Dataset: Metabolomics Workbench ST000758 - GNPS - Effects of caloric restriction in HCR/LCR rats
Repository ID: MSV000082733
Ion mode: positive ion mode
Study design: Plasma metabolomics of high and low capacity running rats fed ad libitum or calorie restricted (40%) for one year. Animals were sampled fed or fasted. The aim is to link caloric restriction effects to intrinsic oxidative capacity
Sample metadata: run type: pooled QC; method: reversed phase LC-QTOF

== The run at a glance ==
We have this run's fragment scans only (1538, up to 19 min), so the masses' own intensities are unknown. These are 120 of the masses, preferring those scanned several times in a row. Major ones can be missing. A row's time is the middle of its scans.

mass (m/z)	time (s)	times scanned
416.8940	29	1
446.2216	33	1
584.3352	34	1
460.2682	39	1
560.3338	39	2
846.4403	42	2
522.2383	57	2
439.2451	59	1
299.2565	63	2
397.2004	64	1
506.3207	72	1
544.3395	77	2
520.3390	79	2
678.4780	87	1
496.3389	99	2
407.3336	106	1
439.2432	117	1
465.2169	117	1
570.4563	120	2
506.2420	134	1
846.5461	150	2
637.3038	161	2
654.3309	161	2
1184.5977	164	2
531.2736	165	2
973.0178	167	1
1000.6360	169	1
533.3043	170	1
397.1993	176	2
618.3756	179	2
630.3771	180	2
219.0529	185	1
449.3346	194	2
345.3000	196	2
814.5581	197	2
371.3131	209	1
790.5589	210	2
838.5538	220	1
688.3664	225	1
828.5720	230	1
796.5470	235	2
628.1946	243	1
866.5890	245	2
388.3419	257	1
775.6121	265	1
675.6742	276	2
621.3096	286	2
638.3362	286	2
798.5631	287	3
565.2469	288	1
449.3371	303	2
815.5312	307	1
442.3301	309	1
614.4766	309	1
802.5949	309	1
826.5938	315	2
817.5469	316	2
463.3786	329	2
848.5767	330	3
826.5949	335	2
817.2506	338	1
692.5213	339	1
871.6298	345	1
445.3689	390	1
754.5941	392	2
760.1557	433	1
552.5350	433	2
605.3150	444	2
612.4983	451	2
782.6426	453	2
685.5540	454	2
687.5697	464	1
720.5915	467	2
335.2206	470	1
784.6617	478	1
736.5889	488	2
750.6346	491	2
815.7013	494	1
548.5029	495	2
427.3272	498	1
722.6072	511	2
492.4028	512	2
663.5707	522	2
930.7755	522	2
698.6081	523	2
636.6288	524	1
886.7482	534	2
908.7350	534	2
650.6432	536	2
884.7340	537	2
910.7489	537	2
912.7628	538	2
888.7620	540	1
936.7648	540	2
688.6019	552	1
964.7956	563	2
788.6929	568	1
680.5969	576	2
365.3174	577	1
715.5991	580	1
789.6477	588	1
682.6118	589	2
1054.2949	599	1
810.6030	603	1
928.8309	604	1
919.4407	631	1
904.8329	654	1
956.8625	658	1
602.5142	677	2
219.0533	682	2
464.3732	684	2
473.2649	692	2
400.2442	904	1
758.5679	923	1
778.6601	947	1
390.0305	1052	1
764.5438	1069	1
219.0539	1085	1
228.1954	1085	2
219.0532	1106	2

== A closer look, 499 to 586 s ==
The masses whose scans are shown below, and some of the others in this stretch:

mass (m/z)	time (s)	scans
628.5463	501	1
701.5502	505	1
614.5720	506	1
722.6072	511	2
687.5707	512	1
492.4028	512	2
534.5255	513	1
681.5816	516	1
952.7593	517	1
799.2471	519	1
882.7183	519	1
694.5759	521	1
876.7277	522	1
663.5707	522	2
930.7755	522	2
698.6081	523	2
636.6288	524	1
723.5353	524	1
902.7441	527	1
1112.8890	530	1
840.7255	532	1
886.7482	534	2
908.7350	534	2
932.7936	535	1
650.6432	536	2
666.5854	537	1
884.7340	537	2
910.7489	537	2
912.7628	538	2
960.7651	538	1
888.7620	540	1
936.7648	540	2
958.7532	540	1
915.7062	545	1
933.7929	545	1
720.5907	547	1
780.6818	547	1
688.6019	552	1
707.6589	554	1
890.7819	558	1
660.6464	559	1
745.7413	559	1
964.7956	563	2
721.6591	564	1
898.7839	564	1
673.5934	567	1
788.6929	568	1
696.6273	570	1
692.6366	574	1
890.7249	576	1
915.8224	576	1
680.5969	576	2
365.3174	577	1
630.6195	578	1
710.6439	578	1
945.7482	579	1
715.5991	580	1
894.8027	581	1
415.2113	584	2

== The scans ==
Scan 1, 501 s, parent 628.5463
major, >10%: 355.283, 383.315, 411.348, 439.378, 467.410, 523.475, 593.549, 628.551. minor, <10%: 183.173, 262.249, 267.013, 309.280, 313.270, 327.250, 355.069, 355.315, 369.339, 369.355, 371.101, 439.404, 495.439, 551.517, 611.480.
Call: Ion formula C37H74NO6+; adduct and structure open. Likely class: Glycerolipids.
Peak formulas, by exact mass:
628.551 precursor
495.439 C31H59O4+
467.410 C29H55O4+
439.378 C27H51O4+
411.348 C25H47O4+
383.315 C23H43O4+
355.283 C21H39O4+
309.280 C20H37O2+

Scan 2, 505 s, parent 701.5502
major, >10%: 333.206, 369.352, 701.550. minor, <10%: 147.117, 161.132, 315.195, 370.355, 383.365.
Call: Ion formula C47H73O4+; adduct and structure open. Likely class: Steroids and steroid derivatives.
Peak formulas, by exact mass:
701.550 precursor
383.365 C28H47+
369.352 C27H45+
333.206 C20H29O4+
315.195 C20H27O3+
161.132 C12H17+
147.117 C11H15+

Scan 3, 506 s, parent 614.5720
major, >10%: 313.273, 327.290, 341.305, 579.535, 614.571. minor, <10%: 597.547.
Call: Level 3: DG 34:0 | C37H72O5 | [M+NH4]+.
Peak formulas, by exact mass:
614.571 precursor
597.547 C37H73O5+ loss of NH3
579.535 C37H71O4+ loss of H2O + NH3
341.305 C21H41O3+
327.290 C20H39O3+
313.273 C19H37O3+

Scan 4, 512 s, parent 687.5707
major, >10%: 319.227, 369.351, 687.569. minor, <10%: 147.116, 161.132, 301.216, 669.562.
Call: Precursor ion composition C47H75O3+; no structure assigned.
Peak formulas, by exact mass:
687.569 precursor
669.562 C47H73O2+ loss of H2O
369.351 C27H45+
319.227 C20H31O3+
301.216 C20H29O2+
161.132 C12H17+
147.116 C11H15+

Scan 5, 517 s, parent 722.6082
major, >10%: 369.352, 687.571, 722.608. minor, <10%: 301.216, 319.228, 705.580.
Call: [M+NH4]+ of CE 20:4;O2, C47H76O4.
Peak formulas, by exact mass:
722.608 precursor
705.580 C47H77O4+ loss of NH3
687.571 C47H75O3+ loss of H2O + NH3
369.352 C27H45+
319.228 C20H31O3+
301.216 C20H29O2+

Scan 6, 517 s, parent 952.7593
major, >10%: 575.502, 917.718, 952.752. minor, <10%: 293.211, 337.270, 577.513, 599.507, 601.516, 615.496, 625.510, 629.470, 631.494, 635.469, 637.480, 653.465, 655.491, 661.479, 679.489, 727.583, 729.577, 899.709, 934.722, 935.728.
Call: Ion formula C57H103NNaO8+; adduct and structure open. This ion alone may not settle the call.
Peak formulas, by exact mass:
952.752 precursor
935.728 C57H100NaO8+ loss of NH3
679.489 C41H68NaO6+
637.480 C39H66NaO5+
599.507 C39H67O4+
577.513 C35H70NaO4+
337.270 C19H38NaO3+
293.211 C18H29O3+

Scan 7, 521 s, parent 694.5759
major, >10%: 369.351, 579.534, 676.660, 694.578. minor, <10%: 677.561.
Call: Likely formula C45H72O4 ([M+NH4]+, ion C45H76NO4+). Likely class: Steroids and steroid derivatives.
Peak formulas, by exact mass:
694.578 precursor
579.534 C37H71O4+
369.351 C27H45+

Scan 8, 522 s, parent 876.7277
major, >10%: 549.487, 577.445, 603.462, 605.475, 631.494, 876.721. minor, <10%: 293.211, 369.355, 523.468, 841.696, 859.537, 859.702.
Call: Level 3: C53H94O8 | [M+NH4]+ | TG 50:4;O2 or isomer. (triacylglycerol).
Peak formulas, by exact mass:
876.721 precursor
859.702 C53H95O8+ loss of NH3
631.494 C39H67O6+
605.475 C37H65O6+
603.462 C37H63O6+
577.445 C35H61O6+
549.487 C35H65O4+
293.211 C18H29O3+

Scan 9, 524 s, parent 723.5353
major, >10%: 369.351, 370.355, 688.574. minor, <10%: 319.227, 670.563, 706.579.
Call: Tentative composition C47H72NaO4+. This ion alone may not settle the call.
Peak formulas, by exact mass:
319.227 C20H31O3+

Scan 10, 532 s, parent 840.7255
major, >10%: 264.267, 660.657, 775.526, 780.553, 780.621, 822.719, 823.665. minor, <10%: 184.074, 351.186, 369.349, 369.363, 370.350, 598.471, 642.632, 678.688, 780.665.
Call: Likely formula C50H97NO8 ([M+H]+, ion C50H98NO8+). Likely class: Sphingolipids.
Peak formulas, by exact mass:
822.719 C50H96NO7+ loss of H2O
660.657 C48H84+•
598.471 C34H64NO7+
264.267 C18H34N+

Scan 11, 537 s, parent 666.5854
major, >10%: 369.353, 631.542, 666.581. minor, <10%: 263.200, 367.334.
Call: Likely formula C44H72O3 ([M+NH4]+, ion C44H76NO3+). Likely class: Steroids and steroid derivatives.
Peak formulas, by exact mass:
666.581 precursor
631.542 C44H71O2+ loss of H2O + NH3
369.353 C27H45+
263.200 C17H27O2+
Chance of each structure for C44H72O3 [M+NH4]+:
CCCCCc1ccc(CCCCCCCC(=O)OC2CCC3(C)C(=CCC4C3CCC3(C)C(C(C)CCCC(C)C)CCC43)C2)o1: 11%
CCCCCc1cc(C)c(CCCCCCC(=O)OC2CCC3(C)C(=CCC4C3CCC3(C)C(C(C)CCCC(C)C)CCC43)C2)o1: 5%
CCCc1cc(C)c(CCCCCCCCC(=O)OC2CCC3(C)C(=CCC4C3CCC3(C)C(C(C)CCCC(C)C)CCC43)C2)o1: 5%
CCCCCCCc1cc(C)c(CCCCC(=O)OC2CCC3(C)C(=CCC4C3CCC3(C)C(C(C)CCCC(C)C)CCC43)C2)o1: 5%
none of these: 74%

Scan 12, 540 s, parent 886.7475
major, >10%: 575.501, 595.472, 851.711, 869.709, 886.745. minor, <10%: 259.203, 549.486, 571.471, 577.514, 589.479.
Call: Tentative composition C55H100NO7+.
Peak formulas, by exact mass:
886.745 precursor
851.711 C55H95O6+ loss of H2O + NH3
575.501 C37H67O4+
571.471 C37H63O4+
549.486 C35H65O4+

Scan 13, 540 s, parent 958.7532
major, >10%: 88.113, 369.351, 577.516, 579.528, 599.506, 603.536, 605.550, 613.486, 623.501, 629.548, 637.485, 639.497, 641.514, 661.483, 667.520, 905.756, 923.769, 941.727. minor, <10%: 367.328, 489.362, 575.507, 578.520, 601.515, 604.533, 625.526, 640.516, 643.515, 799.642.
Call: Neutral losses: NH3 to 941.727. Small ions: 88.113 C5H14N+.

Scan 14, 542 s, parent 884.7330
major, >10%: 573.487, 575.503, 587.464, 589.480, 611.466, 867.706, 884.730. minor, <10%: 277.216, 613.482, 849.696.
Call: Likely formula C55H94O7 ([M+NH4]+, ion C55H98NO7+). Likely class: Glycerolipids.
Peak formulas, by exact mass:
884.730 precursor
867.706 C55H95O7+ loss of NH3
849.696 C55H93O6+ loss of H2O + NH3
613.482 C39H65O5+
611.466 C39H63O5+
589.480 C37H65O5+
587.464 C37H63O5+
575.503 C37H67O4+
573.487 C37H65O4+
277.216 C18H29O2+

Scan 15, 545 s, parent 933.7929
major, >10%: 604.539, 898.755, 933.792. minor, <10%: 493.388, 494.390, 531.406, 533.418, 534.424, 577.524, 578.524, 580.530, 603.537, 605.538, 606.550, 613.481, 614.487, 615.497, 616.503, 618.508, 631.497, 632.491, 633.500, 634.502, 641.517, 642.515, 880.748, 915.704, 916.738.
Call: Ion formula C57H106NO8+; adduct and structure open. Likely class: Glycerolipids. What was isolated is the M+1 isotope of that ion.

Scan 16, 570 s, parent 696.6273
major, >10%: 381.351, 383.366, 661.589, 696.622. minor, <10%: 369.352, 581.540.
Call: Formula only (level 4): ion C46H82NO3+; adduct uncertain.
Peak formulas, by exact mass:
696.622 precursor
661.589 C46H77O2+ loss of H2O + NH3
383.366 C28H47+
381.351 C28H45+
369.352 C27H45+

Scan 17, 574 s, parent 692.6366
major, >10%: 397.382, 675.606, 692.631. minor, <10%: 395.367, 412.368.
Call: Likely formula C47H78O2 ([M+NH4]+, ion C47H82NO2+). Likely class: Steroids and steroid derivatives.
Peak formulas, by exact mass:
692.631 precursor
675.606 C47H79O2+ loss of NH3
397.382 C29H49+
395.367 C29H47+
Chance of each structure for C47H78O2 [M+NH4]+:
CCCCCC=CCC=CCC=CCCCCC(=O)OC1CCC2(C)C(=CCC3C2CCC2(C)C(C(C)CCC(CC)C(C)C)CCC32)C1: 49%
CCC=CCC=CCC=CCCCCCCCCC(=O)OC1CCC2(C)C(=CCC3C2CCC2(C)C(C(C)CCC(C)C(C)C)CCC32)C1: 4%
none of these: 47%

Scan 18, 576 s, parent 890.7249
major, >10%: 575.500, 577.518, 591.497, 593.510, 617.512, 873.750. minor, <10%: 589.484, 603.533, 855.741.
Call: Tentative composition C57H96NO6+.
Peak formulas, by exact mass:
617.512 C39H69O5+
603.533 C39H71O4+
591.497 C37H67O5+
589.484 C37H65O5+
577.518 C37H69O4+

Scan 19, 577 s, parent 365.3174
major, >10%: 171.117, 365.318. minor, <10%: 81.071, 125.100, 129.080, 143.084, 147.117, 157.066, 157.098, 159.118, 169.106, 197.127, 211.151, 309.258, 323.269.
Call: Small ions: 147.117 C11H15+, 81.071 C6H9+.

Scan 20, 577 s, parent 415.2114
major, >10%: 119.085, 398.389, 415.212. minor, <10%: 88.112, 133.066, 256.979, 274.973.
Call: Small ions: 119.085 C9H11+, 88.112 C5H14N+.

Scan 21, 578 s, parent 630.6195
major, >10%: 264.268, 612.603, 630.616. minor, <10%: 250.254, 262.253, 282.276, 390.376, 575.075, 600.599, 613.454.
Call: Level 3: Cer 42:2;O2 | C42H81NO3 | [M+H-H2O]+.
Peak formulas, by exact mass:
630.616 precursor
264.268 C18H34N+
262.253 C18H32N+
250.254 C17H32N+

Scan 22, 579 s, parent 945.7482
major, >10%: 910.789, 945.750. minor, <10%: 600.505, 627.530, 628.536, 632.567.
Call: Tentative composition C59H102NaO7+. This ion alone may not settle the call.

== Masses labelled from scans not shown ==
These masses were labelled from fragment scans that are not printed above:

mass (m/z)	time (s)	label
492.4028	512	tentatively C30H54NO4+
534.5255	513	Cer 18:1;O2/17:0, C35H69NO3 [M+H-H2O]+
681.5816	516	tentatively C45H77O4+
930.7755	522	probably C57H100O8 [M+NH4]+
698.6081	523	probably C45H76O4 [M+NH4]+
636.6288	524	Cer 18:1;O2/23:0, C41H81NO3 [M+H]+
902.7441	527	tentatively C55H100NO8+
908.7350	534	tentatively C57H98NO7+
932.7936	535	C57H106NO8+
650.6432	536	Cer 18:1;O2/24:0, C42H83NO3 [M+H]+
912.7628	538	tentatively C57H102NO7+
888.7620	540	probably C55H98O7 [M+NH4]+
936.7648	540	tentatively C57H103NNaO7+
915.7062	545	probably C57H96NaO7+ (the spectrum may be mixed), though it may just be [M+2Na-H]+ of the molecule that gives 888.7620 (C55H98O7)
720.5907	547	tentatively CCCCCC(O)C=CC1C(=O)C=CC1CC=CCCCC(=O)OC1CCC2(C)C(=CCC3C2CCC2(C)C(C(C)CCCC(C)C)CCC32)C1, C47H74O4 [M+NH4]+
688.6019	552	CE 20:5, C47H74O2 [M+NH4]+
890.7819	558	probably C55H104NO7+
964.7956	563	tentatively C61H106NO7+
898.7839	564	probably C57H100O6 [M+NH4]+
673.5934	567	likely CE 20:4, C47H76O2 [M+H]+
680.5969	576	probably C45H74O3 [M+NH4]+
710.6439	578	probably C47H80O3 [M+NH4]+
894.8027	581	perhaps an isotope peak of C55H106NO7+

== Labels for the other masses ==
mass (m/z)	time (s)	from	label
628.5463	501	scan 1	C37H74NO6+
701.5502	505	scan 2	C47H73O4+
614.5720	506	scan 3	DG 34:0, C37H72O5 [M+NH4]+
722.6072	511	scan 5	CE 20:4;O2, C47H76O4 [M+NH4]+
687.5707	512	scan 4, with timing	probably [M+H-H2O]+ of the molecule that gives 722.6072 (CE 20:4;O2)
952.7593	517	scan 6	probably C57H103NNaO8+
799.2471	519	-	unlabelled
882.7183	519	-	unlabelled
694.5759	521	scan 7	probably C45H72O4 [M+NH4]+
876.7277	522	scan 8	tentatively TG 50:4;O2 or an isomer, C53H94O8 [M+NH4]+
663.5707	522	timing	probably [M+H-H2O]+ of the molecule that gives 698.6081 (C45H76O4)
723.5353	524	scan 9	tentatively C47H72NaO4+
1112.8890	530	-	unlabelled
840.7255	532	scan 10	probably C50H97NO8 [M+H]+
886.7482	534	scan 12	tentatively C55H100NO7+
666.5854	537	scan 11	probably C44H72O3 [M+NH4]+
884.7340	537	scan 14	probably C55H94O7 [M+NH4]+
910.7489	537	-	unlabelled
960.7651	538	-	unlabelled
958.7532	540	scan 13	unlabelled
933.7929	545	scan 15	perhaps an isotope peak of C57H106NO8+
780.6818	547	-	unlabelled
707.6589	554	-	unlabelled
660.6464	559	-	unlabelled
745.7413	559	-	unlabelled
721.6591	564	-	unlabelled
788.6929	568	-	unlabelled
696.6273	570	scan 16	C46H82NO3+
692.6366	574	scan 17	probably C47H78O2 [M+NH4]+
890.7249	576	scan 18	tentatively C57H96NO6+
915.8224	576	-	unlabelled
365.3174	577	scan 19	unlabelled
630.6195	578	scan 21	Cer 42:2;O2, C42H81NO3 [M+H-H2O]+
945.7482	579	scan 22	tentatively C59H102NaO7+
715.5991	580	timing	probably [M+Na]+ of the molecule that gives 710.6439 (C47H80O3)
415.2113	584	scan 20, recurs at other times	unlabelled (perhaps background, or a peak's tail)

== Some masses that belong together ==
- At 511 s, 2 masses probably come from one molecule, CE 20:4;O2 (C47H76O4): 722.6072 [M+NH4]+ and 687.5707 [M+H-H2O]+.
- At 523 s, 2 masses probably come from one molecule, C45H76O4: 698.6081 [M+NH4]+ and 663.5707 [M+H-H2O]+.
- At 578 s, 2 masses probably come from one molecule, C47H80O3: 710.6439 [M+NH4]+ and 715.5991 [M+Na]+.